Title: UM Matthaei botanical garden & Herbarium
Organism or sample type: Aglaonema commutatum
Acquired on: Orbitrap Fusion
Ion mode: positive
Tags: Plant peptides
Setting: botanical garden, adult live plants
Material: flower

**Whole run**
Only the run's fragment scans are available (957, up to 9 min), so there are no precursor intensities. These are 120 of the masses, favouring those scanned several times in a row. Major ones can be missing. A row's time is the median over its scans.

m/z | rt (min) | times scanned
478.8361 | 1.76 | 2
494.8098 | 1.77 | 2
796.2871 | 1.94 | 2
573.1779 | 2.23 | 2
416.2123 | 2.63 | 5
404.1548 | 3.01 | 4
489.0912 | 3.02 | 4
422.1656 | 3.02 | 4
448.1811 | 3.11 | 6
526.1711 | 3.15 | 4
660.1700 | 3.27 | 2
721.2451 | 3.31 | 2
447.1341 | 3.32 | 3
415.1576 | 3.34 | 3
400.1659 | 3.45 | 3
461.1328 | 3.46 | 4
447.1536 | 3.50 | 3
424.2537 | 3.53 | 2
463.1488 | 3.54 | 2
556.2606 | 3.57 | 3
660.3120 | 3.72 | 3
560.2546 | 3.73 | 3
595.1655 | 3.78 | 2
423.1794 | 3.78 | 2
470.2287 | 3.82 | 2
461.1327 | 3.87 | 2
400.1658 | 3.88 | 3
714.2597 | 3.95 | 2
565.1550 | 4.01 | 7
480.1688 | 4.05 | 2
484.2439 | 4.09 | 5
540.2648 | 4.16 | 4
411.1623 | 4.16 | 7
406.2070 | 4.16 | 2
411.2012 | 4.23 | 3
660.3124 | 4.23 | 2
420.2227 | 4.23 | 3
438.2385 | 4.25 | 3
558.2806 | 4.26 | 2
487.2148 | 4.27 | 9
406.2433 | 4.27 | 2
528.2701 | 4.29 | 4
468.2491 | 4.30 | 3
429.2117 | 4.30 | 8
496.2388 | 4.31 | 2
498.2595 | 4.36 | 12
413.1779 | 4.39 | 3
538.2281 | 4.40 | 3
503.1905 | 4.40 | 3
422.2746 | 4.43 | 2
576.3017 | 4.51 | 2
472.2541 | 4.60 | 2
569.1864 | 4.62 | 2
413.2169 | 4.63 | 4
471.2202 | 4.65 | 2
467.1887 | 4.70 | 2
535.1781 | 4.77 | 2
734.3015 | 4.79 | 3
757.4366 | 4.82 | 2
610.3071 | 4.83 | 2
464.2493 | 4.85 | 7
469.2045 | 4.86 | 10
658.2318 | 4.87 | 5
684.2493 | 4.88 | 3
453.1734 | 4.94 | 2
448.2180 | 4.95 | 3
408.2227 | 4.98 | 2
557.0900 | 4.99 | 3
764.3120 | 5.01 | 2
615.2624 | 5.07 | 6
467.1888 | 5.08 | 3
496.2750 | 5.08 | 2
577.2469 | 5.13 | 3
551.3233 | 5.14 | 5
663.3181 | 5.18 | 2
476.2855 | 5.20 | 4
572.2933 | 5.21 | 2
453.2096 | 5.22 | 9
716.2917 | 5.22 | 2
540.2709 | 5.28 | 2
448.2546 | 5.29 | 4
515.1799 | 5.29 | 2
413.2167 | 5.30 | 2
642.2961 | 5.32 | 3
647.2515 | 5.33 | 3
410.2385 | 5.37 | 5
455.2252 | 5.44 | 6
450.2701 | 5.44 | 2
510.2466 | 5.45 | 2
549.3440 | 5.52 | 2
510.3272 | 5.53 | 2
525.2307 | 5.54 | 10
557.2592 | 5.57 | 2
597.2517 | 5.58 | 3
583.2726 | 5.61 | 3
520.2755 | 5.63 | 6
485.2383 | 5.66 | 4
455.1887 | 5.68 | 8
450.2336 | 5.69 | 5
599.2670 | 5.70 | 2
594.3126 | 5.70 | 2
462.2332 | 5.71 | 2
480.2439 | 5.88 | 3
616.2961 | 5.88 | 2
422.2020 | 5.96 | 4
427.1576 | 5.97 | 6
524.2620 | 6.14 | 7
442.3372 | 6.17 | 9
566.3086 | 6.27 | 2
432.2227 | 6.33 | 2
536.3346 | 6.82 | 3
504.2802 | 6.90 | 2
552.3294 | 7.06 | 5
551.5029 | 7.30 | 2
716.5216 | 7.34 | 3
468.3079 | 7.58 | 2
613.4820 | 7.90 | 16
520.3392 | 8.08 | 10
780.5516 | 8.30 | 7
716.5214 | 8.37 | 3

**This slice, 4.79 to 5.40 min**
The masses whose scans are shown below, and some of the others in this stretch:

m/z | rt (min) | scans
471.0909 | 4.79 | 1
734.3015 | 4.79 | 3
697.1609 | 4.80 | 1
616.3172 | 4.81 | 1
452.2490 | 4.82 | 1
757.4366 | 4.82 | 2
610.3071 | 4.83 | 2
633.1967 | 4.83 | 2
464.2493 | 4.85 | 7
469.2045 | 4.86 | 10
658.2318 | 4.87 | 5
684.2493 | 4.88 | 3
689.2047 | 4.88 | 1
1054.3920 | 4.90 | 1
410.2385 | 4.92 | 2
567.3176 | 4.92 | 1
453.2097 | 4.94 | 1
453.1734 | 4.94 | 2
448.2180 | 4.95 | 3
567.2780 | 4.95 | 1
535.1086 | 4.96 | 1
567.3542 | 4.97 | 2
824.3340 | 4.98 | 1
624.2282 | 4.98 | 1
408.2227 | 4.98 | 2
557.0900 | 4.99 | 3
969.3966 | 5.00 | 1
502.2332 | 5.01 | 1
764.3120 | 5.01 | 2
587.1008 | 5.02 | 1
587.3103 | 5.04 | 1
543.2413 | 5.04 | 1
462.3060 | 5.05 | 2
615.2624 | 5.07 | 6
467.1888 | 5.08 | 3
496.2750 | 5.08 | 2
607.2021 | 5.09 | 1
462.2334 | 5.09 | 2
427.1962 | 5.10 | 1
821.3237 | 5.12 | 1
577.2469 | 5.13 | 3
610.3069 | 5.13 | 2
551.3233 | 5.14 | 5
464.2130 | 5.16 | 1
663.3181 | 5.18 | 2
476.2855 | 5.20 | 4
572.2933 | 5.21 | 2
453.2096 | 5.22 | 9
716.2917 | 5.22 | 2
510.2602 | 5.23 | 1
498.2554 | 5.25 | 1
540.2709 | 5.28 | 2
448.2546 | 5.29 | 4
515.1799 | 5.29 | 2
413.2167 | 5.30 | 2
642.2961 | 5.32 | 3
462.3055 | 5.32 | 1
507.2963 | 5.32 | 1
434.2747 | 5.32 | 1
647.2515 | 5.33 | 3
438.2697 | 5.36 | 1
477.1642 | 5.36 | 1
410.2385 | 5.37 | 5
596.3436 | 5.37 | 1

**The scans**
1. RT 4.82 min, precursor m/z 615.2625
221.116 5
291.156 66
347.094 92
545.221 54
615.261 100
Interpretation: Ion C27H44NaO14+, likely [M+Na]+ of C27H44O14; structure open. (p = 0.99).
Fragment ions: 221.116 = C11H18NaO3+ | 291.156 = C15H24NaO4+ | 347.094 = C12H20NaO10+ | 615.261 = precursor

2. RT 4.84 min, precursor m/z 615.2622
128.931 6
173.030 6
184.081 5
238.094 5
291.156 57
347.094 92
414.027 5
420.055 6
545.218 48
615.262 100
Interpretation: Ion C27H44NaO14+, likely [M+Na]+ of C27H44O14; structure open. (p = 0.97).
Fragment ions: 291.156 = C15H24NaO4+ | 347.094 = C12H20NaO10+ | 545.218 = C23H38NaO13+ (loss of C4H6O) | 615.262 = precursor

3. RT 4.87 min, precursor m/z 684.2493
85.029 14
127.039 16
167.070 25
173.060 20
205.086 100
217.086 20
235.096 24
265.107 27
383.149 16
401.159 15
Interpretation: Ion C31H42NO16+, likely [M+NH4]+ of C31H38O16; structure open. (p = 0.99).
Ranked candidates for C31H38O16 [M+NH4]+: 0.22 COc1cc(C2OCC3C(c4cc(OC)c(OC5OC(COC(=O)CC(=O)O)C(O)C(O)C5O)c(OC)c4)OCC23)cc(OC)c1O (in silico) | 0.78 none of these
Fragment ions: 85.029 = C4H5O2+ | 127.039 = C6H7O3+ | 167.070 = C9H11O3+ | 173.060 = C11H9O2+ | 205.086 = C12H13O3+ | 217.086 = C13H13O3+ | 235.096 = C13H15O4+ | 265.107 = C14H17O5+ | 383.149 = C22H23O6+ | 401.159 = C22H25O7+

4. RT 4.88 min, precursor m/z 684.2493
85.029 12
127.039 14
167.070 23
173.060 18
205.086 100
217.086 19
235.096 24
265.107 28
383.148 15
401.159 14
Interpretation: Ion C31H42NO16+, likely [M+NH4]+ of C31H38O16; structure open. (p = 0.99).
Ranked candidates for C31H38O16 [M+NH4]+: 0.22 COc1cc(C2OCC3C(c4cc(OC)c(OC5OC(COC(=O)CC(=O)O)C(O)C(O)C5O)c(OC)c4)OCC23)cc(OC)c1O (in silico) | 0.78 none of these
Fragment ions: 85.029 = C4H5O2+ | 127.039 = C6H7O3+ | 167.070 = C9H11O3+ | 173.060 = C11H9O2+ | 205.086 = C12H13O3+ | 217.086 = C13H13O3+ | 235.096 = C13H15O4+ | 265.107 = C14H17O5+ | 383.148 = C22H23O6+ | 401.159 = C22H25O7+

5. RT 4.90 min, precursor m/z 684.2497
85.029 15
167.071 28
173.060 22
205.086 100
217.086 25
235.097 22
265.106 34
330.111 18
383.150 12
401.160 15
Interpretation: Ion C31H42NO16+, likely [M+NH4]+ of C31H38O16; structure open. (p = 0.98). Class: Lignan glycosides.
Ranked candidates for C31H38O16 [M+NH4]+: 0.22 COc1cc(C2OCC3C(c4cc(OC)c(OC5OC(COC(=O)CC(=O)O)C(O)C(O)C5O)c(OC)c4)OCC23)cc(OC)c1O (in silico) | 0.78 none of these
Fragment ions: 85.029 = C4H5O2+ | 167.071 = C9H11O3+ | 173.060 = C11H9O2+ | 205.086 = C12H13O3+ | 217.086 = C13H13O3+ | 235.097 = C13H15O4+ | 330.111 = C18H18O6+• | 383.150 = C22H23O6+ | 401.160 = C22H25O7+

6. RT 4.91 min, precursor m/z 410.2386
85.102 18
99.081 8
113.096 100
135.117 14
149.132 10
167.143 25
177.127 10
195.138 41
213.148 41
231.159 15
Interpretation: Ion C18H36NO9+, likely [M+NH4]+ of C18H32O9; structure open. (p = 0.91).
Fragment ions: 85.102 = C6H13+ | 99.081 = C6H11O+ | 113.096 = C7H13O+ | 135.117 = C10H15+ | 149.132 = C11H17+ | 167.143 = C11H19O+ | 177.127 = C12H17O+ | 195.138 = C12H19O2+ | 213.148 = C12H21O3+ (loss of C6H15NO6) | 231.159 = C12H23O4+ (loss of C6H13NO5)

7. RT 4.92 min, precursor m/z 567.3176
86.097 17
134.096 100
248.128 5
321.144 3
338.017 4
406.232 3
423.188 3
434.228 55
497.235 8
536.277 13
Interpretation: Ion C31H43N4O6+, likely [M+H]+ of C31H42N4O6; structure open. (p = 0.99).
Ranked candidates for C31H42N4O6 [M+H]+: 0.12 CNC(Cc1ccccc1)C(=O)NC1C(=O)NC(CC(C)C)C(=O)NC(C(=O)O)Cc2ccc(cc2)OC1C(C)C (in silico) | 0.08 CCC(C)C1NC(=O)C(NC(=O)C(Cc2ccccc2)NC)C(C(C)C)Oc2ccc(cc2)CC(C(=O)O)NC1=O (in silico) | 0.80 none of these
Fragment ions: 86.097 = C5H12N+ | 134.096 = C9H12N+ | 248.128 = C14H18NO3+ | 434.228 = C22H32N3O6+ (loss of C9H11N) | 536.277 = C30H38N3O6+ (loss of CH5N)

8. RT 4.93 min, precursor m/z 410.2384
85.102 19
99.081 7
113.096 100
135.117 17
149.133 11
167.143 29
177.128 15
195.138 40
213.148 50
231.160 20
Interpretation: Ion C18H36NO9+, likely [M+NH4]+ of C18H32O9; structure open. (p = 0.91).
Fragment ions: 85.102 = C6H13+ | 99.081 = C6H11O+ | 113.096 = C7H13O+ | 135.117 = C10H15+ | 149.133 = C11H17+ | 167.143 = C11H19O+ | 177.128 = C12H17O+ | 195.138 = C12H19O2+ | 213.148 = C12H21O3+ (loss of C6H15NO6) | 231.160 = C12H23O4+ (loss of C6H13NO5)

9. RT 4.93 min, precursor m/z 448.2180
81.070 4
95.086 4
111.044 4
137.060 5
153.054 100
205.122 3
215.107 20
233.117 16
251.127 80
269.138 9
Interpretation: Ion C20H34NO10+, likely [M+NH4]+ of C20H30O10; structure open. (p = 0.89).
Fragment ions: 137.060 = C8H9O2+ | 153.054 = C8H9O3+ | 215.107 = C14H15O2+ | 233.117 = C14H17O3+ | 251.127 = C14H19O4+ (loss of C6H15NO6) | 269.138 = C14H21O5+ (loss of C6H13NO5)

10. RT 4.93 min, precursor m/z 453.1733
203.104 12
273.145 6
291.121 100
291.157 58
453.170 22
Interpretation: Elutes with scan 9, and the two masses fit one molecule, C20H30O10, as [M+NH4]+ there and [M+Na]+ here. That would make the ion C20H30NaO10+.
Ranked candidates for C20H30O10 [M+Na]+: 0.10 CC(C=CC(=O)O)=CC=CCC(OC1OC(CO)C(O)C(O)C1O)C(C)CC(=O)O | 0.90 none of these
Fragment ions: 203.104 = C11H16NaO2+ | 273.145 = C15H22NaO3+ (loss of C5H8O7) | 291.121 = C14H20NaO5+ (loss of C6H10O5) | 291.157 = C15H24NaO4+ (loss of C5H6O6) | 453.170 = precursor

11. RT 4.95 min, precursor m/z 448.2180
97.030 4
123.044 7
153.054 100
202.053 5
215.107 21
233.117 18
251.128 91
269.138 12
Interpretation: Ion C20H34NO10+, likely [M+NH4]+ of C20H30O10; structure open. (p = 0.89).
Fragment ions: 123.044 = C7H7O2+ | 153.054 = C8H9O3+ | 215.107 = C14H15O2+ | 233.117 = C14H17O3+ | 251.128 = C14H19O4+ (loss of C6H15NO6) | 269.138 = C14H21O5+ (loss of C6H13NO5)

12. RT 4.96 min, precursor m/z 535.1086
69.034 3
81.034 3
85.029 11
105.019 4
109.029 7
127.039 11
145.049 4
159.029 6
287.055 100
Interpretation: [M+H]+ of C24H22O14; probably UNII-Y21Y84KXUM, O=C(O)CC(=O)OCC1OC(Oc2c(-c3ccc(O)cc3)oc3cc(O)cc(O)c3c2=O)C(O)C(O)C1O or a near isomer. (p = 0.76).
Fragment ions: 85.029 = C4H5O2+ | 109.029 = C6H5O2+ | 127.039 = C6H7O3+ | 159.029 = C6H7O5+ | 287.055 = C15H11O6+

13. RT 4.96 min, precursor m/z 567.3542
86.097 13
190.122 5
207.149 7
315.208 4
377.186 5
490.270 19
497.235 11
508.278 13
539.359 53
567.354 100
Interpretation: Neutral losses: CO to 539.359. Low-mass fragments fit 86.097 C5H12N+.

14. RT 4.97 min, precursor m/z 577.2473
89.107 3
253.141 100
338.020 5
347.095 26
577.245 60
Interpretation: Ion formula probably C24H42NaO14+. (p = 0.51).
Fragment ions: 253.141 = C12H22NaO4+ | 347.095 = C12H20NaO10+ | 577.245 = precursor

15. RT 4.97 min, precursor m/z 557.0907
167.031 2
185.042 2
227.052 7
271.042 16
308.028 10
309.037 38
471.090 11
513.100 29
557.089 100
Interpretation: Comes out with scan 12, and together they fit one molecule, C24H22O14, as [M+H]+ there and [M+Na]+ here. So this ion is probably C24H22NaO14+.
Fragment ions: 167.031 = C6H8NaO4+ | 185.042 = C6H10NaO5+ | 227.052 = C8H12NaO6+ | 271.042 = C9H12NaO8+ | 308.028 = C15H9NaO6+• | 309.037 = C15H10NaO6+ | 471.090 = C21H20NaO11+ (loss of C3H2O3) | 513.100 = C23H22NaO12+ (loss of CO2) | 557.089 = precursor

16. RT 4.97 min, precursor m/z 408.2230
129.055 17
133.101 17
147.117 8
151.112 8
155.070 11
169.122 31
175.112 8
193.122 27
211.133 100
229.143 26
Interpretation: Ion C18H34NO9+, likely [M+NH4]+ of C18H30O9; structure open. (p = 0.96).
Fragment ions: 129.055 = C6H9O3+ | 133.101 = C10H13+ | 147.117 = C11H15+ | 151.112 = C10H15O+ | 155.070 = C8H11O3+ | 169.122 = C10H17O2+ | 175.112 = C12H15O+ | 193.122 = C12H17O2+ | 211.133 = C12H19O3+ (loss of C6H15NO6) | 229.143 = C12H21O4+ (loss of C6H13NO5)

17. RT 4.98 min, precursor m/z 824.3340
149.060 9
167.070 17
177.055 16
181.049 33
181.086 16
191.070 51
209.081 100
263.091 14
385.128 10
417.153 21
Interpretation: Ion C39H54NO18+, likely [M+NH4]+ of C39H50O18; structure open. (p = 0.96). Class: Lignan glycosides.
Ranked candidates for C39H50O18 [M+NH4]+: 0.09 COc1cc(C2OCC3C(c4cc(OC)c(OC(CO)C(O)c5cc(OC)c(OC6OC(CO)C(O)C(O)C6O)c(OC)c5)c(OC)c4)OCC23)cc(OC)c1O | 0.07 COc1cc(C(O)C(CO)Oc2c(OC)cc(C3OCC4C(c5cc(OC)c(OC6OC(CO)C(O)C(O)C6O)c(OC)c5)OCC34)cc2OC)cc(OC)c1O | 0.84 none of these
Fragment ions: 149.060 = C9H9O2+ | 167.070 = C9H11O3+ | 177.055 = C10H9O3+ | 181.049 = C9H9O4+ | 181.086 = C10H13O3+ | 191.070 = C11H11O3+ | 209.081 = C11H13O4+ | 263.091 = C14H15O5+ | 385.128 = C21H21O7+ | 417.153 = C22H25O8+

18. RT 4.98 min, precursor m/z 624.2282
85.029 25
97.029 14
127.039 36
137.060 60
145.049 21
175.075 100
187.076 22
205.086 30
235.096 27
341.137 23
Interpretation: Ion C29H38NO14+, likely [M+NH4]+ of C29H34O14; structure open. (p = 1.00).
Ranked candidates for C29H34O14 [M+NH4]+: 0.15 COc1cc(C2OCC3C(c4ccc(OC5OC(COC(=O)CC(=O)O)C(O)C(O)C5O)c(OC)c4)OCC23)ccc1O (in silico) | 0.85 none of these
Fragment ions: 85.029 = C4H5O2+ | 97.029 = C5H5O2+ | 127.039 = C6H7O3+ | 137.060 = C8H9O2+ | 145.049 = C6H9O4+ | 175.075 = C11H11O2+ | 187.076 = C12H11O2+ | 205.086 = C12H13O3+ | 235.096 = C13H15O4+ | 341.137 = C20H21O5+

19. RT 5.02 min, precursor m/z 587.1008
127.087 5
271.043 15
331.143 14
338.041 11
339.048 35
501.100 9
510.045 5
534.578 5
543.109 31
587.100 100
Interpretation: Ion C25H24NaO15+, likely [M+Na]+ of C25H24O15; structure open. (p = 0.96). Class: Flavonoids.
Ranked candidates for C25H24O15 [M+Na]+: 0.23 Isorhamnetin 3-(6''-malonylglucoside), COc1cc(-c2oc3cc(O)cc(O)c3c(=O)c2OC2OC(COC(=O)CC(=O)O)C(O)C(O)C2O)ccc1O | 0.09 COc1cc(O)c2c(=O)c(OC3OC(COC(=O)CC(=O)O)C(O)C(O)C3O)c(-c3ccc(O)c(O)c3)oc2c1 (in silico) | 0.03 COc1ccc(-c2oc3cc(O)cc(O)c3c(=O)c2OC2OC(COC(=O)CC(=O)O)C(O)C(O)C2O)cc1O (in silico) | 0.65 none of these
Fragment ions: 271.043 = C9H12NaO8+ | 339.048 = C16H12NaO7+ | 501.100 = C22H22NaO12+ (loss of C3H2O3) | 543.109 = C24H24NaO13+ (loss of CO2) | 587.100 = precursor

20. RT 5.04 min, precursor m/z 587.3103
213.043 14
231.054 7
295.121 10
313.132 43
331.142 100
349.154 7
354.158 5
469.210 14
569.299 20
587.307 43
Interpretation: Neutral losses: H2O to 569.299. Tentative formulas, best first: C33H44N2NaO6+, score 0.17.

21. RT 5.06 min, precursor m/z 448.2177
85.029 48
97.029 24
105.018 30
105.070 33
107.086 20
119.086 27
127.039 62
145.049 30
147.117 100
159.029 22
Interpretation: Ion C20H34NO10+, likely [M+NH4]+ of C20H30O10; structure open. (p = 0.98).
Fragment ions: 85.029 = C4H5O2+ | 97.029 = C5H5O2+ | 105.018 = C3H5O4+ | 105.070 = C8H9+ | 107.086 = C8H11+ | 119.086 = C9H11+ | 127.039 = C6H7O3+ | 145.049 = C6H9O4+ | 147.117 = C11H15+ | 159.029 = C6H7O5+

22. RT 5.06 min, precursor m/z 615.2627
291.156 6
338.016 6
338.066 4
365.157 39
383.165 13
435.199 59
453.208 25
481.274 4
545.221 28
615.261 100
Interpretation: Ion C27H44NaO14+, likely [M+Na]+ of C27H44O14; structure open. (p = 0.93).
Fragment ions: 291.156 = C15H24NaO4+ | 365.157 = C17H26NaO7+ | 435.199 = C21H32NaO8+ (loss of C6H12O6) | 453.208 = C21H34NaO9+ (loss of C6H10O5) | 615.261 = precursor

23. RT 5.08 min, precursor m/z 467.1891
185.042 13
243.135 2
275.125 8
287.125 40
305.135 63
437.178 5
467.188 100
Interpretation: Ion C21H32NaO10+, likely [M+Na]+ of C21H32O10; structure open. (p = 0.99).
Fragment ions: 185.042 = C6H10NaO5+ | 275.125 = C14H20NaO4+ (loss of C7H12O6) | 287.125 = C15H20NaO4+ (loss of C6H12O6) | 305.135 = C15H22NaO5+ (loss of C6H10O5) | 437.178 = C20H30NaO9+ (loss of CH2O) | 467.188 = precursor

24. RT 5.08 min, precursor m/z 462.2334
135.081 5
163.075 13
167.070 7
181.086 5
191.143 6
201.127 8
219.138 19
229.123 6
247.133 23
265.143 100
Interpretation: Comes out with scan 23, and together they fit one molecule, C21H32O10, as [M+Na]+ there and [M+NH4]+ here. The ion is then C21H36NO10+.
Fragment ions: 135.081 = C9H11O+ | 163.075 = C10H11O2+ | 167.070 = C9H11O3+ | 181.086 = C10H13O3+ | 191.143 = C13H19O+ | 201.127 = C14H17O+ | 219.138 = C14H19O2+ | 229.123 = C15H17O2+ | 247.133 = C15H19O3+ | 265.143 = C15H21O4+ (loss of C6H15NO6)

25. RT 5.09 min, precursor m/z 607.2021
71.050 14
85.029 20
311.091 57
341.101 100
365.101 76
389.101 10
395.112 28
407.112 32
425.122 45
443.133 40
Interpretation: embinin, C29H34O14, [M+H]+, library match (level 2). SMILES COc1ccc(-c2cc(=O)c3c(O)c(C4OC(CO)C(O)C(O)C4OC4OC(C)C(O)C(O)C4O)c(OC)cc3o2)cc1 Regioisomers cannot be ruled out by MS2.
Fragment ions: 71.050 = C4H7O+ | 85.029 = C4H5O2+ | 311.091 = C18H15O5+ | 341.101 = C19H17O6+ | 365.101 = C21H17O6+ | 395.112 = C22H19O7+ | 425.122 = C23H21O8+ (loss of C6H14O6) | 443.133 = C23H23O9+ (loss of C6H12O5)

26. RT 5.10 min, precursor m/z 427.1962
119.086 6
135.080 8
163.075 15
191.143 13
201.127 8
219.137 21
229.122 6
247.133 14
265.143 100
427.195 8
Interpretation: Ion C21H31O9+, likely [M+H]+ of C21H30O9; structure open. (p = 0.71).
Fragment ions: 119.086 = C9H11+ | 135.080 = C9H11O+ | 163.075 = C10H11O2+ | 191.143 = C13H19O+ | 201.127 = C14H17O+ | 219.137 = C14H19O2+ | 229.122 = C15H17O2+ (loss of C6H14O7) | 247.133 = C15H19O3+ (loss of C6H12O6) | 265.143 = C15H21O4+ (loss of C6H10O5) | 427.195 = precursor

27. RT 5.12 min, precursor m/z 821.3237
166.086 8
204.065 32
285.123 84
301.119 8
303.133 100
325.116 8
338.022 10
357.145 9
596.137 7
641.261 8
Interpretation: Ion C41H49N4O14+, likely [M+H]+ of C41H48N4O14; structure open. (p = 0.96).
Ranked candidates: 0.10 COC(=O)C1C(=O)c2c([nH]c(Cc3[nH]c(C=O)c(C)c3CCOC3OC(CO)C(O)C(O)C3O)c2C)C1c1[nH]c(C=C2NC(=O)C(C3CO3)=C2C)c(C)c1CCC(=O)O as [M+H]+ (in silico) | 0.04 Ep-PxB-2, COC(=O)C1C(=O)c2c([nH]c(Cc3[nH]c(C=O)c(C)c3CCOC3OC(CO)C(O)C(O)C3O)c2C)C1c1[nH]c(C=C2NC(=O)C(C(O)CO)=C2C)c(C)c1CCC(=O)O as [M+H-H2O]+ | 0.03 COC(=O)C1C(=O)c2c([nH]c(Cc3[nH]c(C=O)c(C)c3CCOC3OC(CO)C=C(O)C3O)c2C)C1c1[nH]c(C=C2NC(=O)C(C(O)CO)=C2C)c(C)c1CCC(=O)O as [M+H]+ (in silico) | 0.83 none of these
Fragment ions: 166.086 = C9H12NO2+ | 204.065 = C11H10NO3+ | 285.123 = C16H17N2O3+ | 301.119 = C16H17N2O4+ | 303.133 = C16H19N2O4+ | 357.145 = C19H21N2O5+ | 641.261 = C35H37N4O8+ (loss of C6H12O6)

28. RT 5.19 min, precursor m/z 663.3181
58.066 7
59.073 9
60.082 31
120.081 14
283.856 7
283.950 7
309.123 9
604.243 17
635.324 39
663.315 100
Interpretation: Neutral losses: CO to 635.324. Low-mass fragments fit 120.081 C8H10N+.

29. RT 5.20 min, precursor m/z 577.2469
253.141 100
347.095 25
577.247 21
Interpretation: Ion formula probably C24H42NaO14+. This scan alone may not settle the call. (p = 0.76).
Fragment ions: 253.141 = C12H22NaO4+ | 347.095 = C12H20NaO10+ | 577.247 = precursor

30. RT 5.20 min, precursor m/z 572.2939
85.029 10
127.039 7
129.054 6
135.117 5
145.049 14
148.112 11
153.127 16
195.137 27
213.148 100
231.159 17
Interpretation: Low-mass fragments fit 148.112 C10H14N+, 135.117 C10H15+, 129.054 C6H9O3+, 127.039 C6H7O3+, 85.029 C4H5O2+.

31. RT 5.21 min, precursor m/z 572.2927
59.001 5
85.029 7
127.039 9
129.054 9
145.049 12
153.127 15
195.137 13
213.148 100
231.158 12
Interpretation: Ion formula probably C24H46NO14+. This scan alone may not settle the call. (p = 0.65).
Fragment ions: 85.029 = C4H5O2+ | 127.039 = C6H7O3+ | 129.054 = C6H9O3+ | 145.049 = C6H9O4+ | 153.127 = C10H17O+ | 195.137 = C12H19O2+ | 213.148 = C12H21O3+ | 231.158 = C12H23O4+

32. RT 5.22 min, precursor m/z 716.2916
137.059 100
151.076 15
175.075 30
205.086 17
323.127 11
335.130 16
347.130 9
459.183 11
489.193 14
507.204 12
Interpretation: Ion C36H46NO14+, likely [M+NH4]+ of C36H42O14; structure open. (p = 0.99).
Fragment ions: 137.059 = C8H9O2+ | 151.076 = C9H11O2+ | 175.075 = C11H11O2+ | 205.086 = C12H13O3+ | 323.127 = C20H19O4+ | 335.130 = C24H17NO+•

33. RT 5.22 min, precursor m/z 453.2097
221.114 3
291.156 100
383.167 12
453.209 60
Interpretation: Ion C21H34NaO9+, likely [M+Na]+ of C21H34O9; structure open. (p = 0.97).
Fragment ions: 291.156 = C15H24NaO4+ (loss of C6H10O5) | 383.167 = C17H28NaO8+ (loss of C4H6O) | 453.209 = precursor

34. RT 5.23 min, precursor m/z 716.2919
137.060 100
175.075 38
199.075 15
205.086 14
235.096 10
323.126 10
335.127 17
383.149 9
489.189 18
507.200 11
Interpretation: Ion C36H46NO14+, likely [M+NH4]+ of C36H42O14; structure open. (p = 0.98).
Fragment ions: 137.060 = C8H9O2+ | 175.075 = C11H11O2+ | 199.075 = C13H11O2+ | 205.086 = C12H13O3+ | 235.096 = C13H15O4+ | 335.127 = C21H19O4+ | 383.149 = C22H23O6+ | 489.189 = C29H29O7+ | 507.200 = C29H31O8+

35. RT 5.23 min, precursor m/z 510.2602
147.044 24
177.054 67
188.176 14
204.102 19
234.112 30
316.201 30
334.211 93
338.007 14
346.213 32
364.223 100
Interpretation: Ion C28H36N3O6+, likely [M+H]+ of C28H35N3O6; structure open. (p = 0.95).
Ranked candidates for C28H35N3O6 [M+H]+: 0.10 COc1cc(C=CC(=O)NCCCN(CCCCNC(C)=O)C(=O)C=Cc2ccc(O)cc2)ccc1O (in silico) | 0.90 none of these
Fragment ions: 147.044 = C9H7O2+ | 177.054 = C10H9O3+ | 188.176 = C9H22N3O+ | 204.102 = C12H14NO2+ | 234.112 = C13H16NO3+ | 316.201 = C18H26N3O2+ (loss of C10H10O4) | 334.211 = C18H28N3O3+ (loss of C10H8O3) | 346.213 = C19H28N3O3+ (loss of C9H8O3) | 364.223 = C19H30N3O4+ (loss of C9H6O2)

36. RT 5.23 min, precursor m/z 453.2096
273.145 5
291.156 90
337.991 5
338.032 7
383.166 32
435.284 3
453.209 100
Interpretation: Ion formula probably C21H34NaO9+. (p = 0.87).
Fragment ions: 273.145 = C15H22NaO3+ (loss of C6H12O6) | 291.156 = C15H24NaO4+ (loss of C6H10O5) | 383.166 = C17H28NaO8+ (loss of C4H6O) | 453.209 = precursor

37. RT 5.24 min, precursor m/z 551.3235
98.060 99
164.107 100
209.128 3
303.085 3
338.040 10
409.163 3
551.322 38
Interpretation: Ion formula probably C31H43N4O5+. (p = 0.67). Class: Carboxylic acids and derivatives.
Fragment ions: 98.060 = C5H8NO+ | 164.107 = C10H14NO+ | 551.322 = precursor

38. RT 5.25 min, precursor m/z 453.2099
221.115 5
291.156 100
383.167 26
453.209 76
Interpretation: Ion formula probably C21H34NaO9+. (p = 0.78).
Fragment ions: 221.115 = C11H18NaO3+ | 291.156 = C15H24NaO4+ (loss of C6H10O5) | 383.167 = C17H28NaO8+ (loss of C4H6O) | 453.209 = precursor

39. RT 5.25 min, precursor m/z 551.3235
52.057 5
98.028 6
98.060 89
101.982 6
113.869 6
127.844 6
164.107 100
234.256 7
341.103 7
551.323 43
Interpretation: Low-mass fragments fit 164.107 C10H14NO+, 98.060 C5H8NO+.

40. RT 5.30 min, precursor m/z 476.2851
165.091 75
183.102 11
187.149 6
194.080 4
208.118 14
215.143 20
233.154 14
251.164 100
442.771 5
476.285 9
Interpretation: Tentative formulas, best first: C23H42NO9+, score 0.84. Under C23H42NO9+: fragment formulas: 251.164 C15H23O3+, 233.154 C15H21O2+, 215.143 C15H19O+, 208.118 C8H18NO5+, 187.149 C14H19+, 183.102 C10H15O3+, 165.091 C10H13O2+.

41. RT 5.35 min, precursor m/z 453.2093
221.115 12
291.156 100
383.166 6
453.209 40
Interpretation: The ion is C21H34NaO9+. (p = 0.93).
Fragment ions: 221.115 = C11H18NaO3+ | 291.156 = C15H24NaO4+ (loss of C6H10O5) | 383.166 = C17H28NaO8+ (loss of C4H6O) | 453.209 = precursor

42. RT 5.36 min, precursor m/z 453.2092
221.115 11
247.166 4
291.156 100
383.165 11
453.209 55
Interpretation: Ion formula probably C21H34NaO9+. (p = 0.81).
Fragment ions: 221.115 = C11H18NaO3+ | 247.166 = C14H24NaO2+ | 291.156 = C15H24NaO4+ (loss of C6H10O5) | 453.209 = precursor

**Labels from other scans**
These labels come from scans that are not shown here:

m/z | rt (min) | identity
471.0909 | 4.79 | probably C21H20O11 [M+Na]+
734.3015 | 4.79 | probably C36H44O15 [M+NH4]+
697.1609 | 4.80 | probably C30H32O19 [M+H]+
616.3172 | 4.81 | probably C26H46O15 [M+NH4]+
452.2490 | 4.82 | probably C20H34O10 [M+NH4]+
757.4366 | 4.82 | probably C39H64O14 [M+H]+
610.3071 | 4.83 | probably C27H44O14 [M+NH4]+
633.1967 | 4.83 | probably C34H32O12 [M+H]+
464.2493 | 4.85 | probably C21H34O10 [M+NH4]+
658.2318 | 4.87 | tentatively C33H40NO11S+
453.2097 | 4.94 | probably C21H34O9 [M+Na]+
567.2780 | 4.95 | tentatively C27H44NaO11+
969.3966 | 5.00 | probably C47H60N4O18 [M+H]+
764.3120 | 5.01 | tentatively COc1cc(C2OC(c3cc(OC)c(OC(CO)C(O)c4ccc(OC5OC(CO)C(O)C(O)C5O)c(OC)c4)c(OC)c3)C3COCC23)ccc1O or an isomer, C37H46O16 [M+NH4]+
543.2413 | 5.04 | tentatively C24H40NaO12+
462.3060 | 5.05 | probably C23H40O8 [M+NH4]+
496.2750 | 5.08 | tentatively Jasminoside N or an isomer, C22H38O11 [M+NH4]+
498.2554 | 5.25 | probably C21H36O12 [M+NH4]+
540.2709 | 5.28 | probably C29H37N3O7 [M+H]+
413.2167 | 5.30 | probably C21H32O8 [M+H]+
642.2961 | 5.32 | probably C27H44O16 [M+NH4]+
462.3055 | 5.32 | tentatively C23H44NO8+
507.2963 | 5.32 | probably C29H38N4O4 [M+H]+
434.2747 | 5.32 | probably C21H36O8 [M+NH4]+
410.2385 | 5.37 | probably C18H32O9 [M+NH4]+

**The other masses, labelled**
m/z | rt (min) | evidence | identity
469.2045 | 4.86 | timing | probably [M+Na]+ of the molecule that gives 464.2493 (C21H34O10)
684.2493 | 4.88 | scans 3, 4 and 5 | probably C31H38O16 [M+NH4]+
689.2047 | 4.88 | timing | probably [M+Na]+ of the molecule that gives 684.2493 (C31H38O16)
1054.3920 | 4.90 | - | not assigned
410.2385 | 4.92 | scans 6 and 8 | probably C18H32O9 [M+NH4]+
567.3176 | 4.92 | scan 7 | probably C31H42N4O6 [M+H]+
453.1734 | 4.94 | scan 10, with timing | probably [M+Na]+ of the molecule that gives 448.2180 (C20H30O10)
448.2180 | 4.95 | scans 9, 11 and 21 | probably C20H30O10 [M+NH4]+
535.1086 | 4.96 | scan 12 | likely UNII-Y21Y84KXUM or an isomer, C24H22O14 [M+H]+
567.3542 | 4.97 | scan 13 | not assigned
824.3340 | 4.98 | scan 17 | probably C39H50O18 [M+NH4]+
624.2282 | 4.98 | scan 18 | probably C29H34O14 [M+NH4]+
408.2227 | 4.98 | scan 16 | probably C18H30O9 [M+NH4]+
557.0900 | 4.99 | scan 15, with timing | probably [M+Na]+ of the molecule that gives 535.1086 (likely UNII-Y21Y84KXUM or an isomer)
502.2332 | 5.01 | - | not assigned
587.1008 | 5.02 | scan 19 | probably C25H24O15 [M+Na]+
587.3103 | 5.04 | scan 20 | not assigned
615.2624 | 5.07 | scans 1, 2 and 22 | probably C27H44O14 [M+Na]+
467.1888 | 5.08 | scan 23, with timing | probably [M+Na]+ of the molecule that gives 462.2334 (C21H32O10)
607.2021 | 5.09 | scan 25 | putatively embinin or an isomer, C29H34O14 [M+H]+
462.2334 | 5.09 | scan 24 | probably C21H32O10 [M+NH4]+
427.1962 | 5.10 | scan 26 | probably C21H30O9 [M+H]+
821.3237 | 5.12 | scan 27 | probably C41H48N4O14 [M+H]+
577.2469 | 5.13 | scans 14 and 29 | tentatively C24H42NaO14+
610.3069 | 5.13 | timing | probably [M+NH4]+ of the molecule that gives 615.2624 (C27H44O14)
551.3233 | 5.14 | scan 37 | tentatively C31H43N4O5+
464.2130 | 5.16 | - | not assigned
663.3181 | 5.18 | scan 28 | not assigned
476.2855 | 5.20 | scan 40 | not assigned
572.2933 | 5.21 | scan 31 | tentatively C24H46NO14+
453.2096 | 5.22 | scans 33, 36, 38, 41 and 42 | probably C21H34O9 [M+Na]+
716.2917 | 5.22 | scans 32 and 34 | probably C36H42O14 [M+NH4]+
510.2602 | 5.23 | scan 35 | probably C28H35N3O6 [M+H]+
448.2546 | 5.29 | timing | probably [M+NH4]+ of the molecule that gives 453.2096 (C21H34O9)
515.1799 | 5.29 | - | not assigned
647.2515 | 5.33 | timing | probably [M+Na]+ of the molecule that gives 642.2961 (C27H44O16)
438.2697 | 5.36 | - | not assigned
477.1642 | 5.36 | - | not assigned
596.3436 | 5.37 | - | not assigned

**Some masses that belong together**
- At 4.85 min, 2 masses probably come from one molecule, C21H34O10: 464.2493 [M+NH4]+ and 469.2045 [M+Na]+.
- At 4.88 min, 2 masses probably come from one molecule, C31H38O16: 684.2493 [M+NH4]+ and 689.2047 [M+Na]+.
- At 4.95 min, 2 masses probably come from one molecule, C20H30O10: 448.2180 [M+NH4]+ and 453.1734 [M+Na]+.
- At 4.96 min, 2 masses probably come from one molecule, likely UNII-Y21Y84KXUM or an isomer (C24H22O14): 535.1086 [M+H]+ and 557.0900 [M+Na]+.
- At 5.07 min, 2 masses probably come from one molecule, C27H44O14: 615.2624 [M+Na]+ and 610.3069 [M+NH4]+.
- At 5.09 min, 2 masses probably come from one molecule, C21H32O10: 462.2334 [M+NH4]+ and 467.1888 [M+Na]+.
- At 5.22 min, 2 masses probably come from one molecule, C21H34O9: 453.2096 [M+Na]+ and 448.2546 [M+NH4]+.
- At 5.32 min, 2 masses probably come from one molecule, C27H44O16: 642.2961 [M+NH4]+ and 647.2515 [M+Na]+.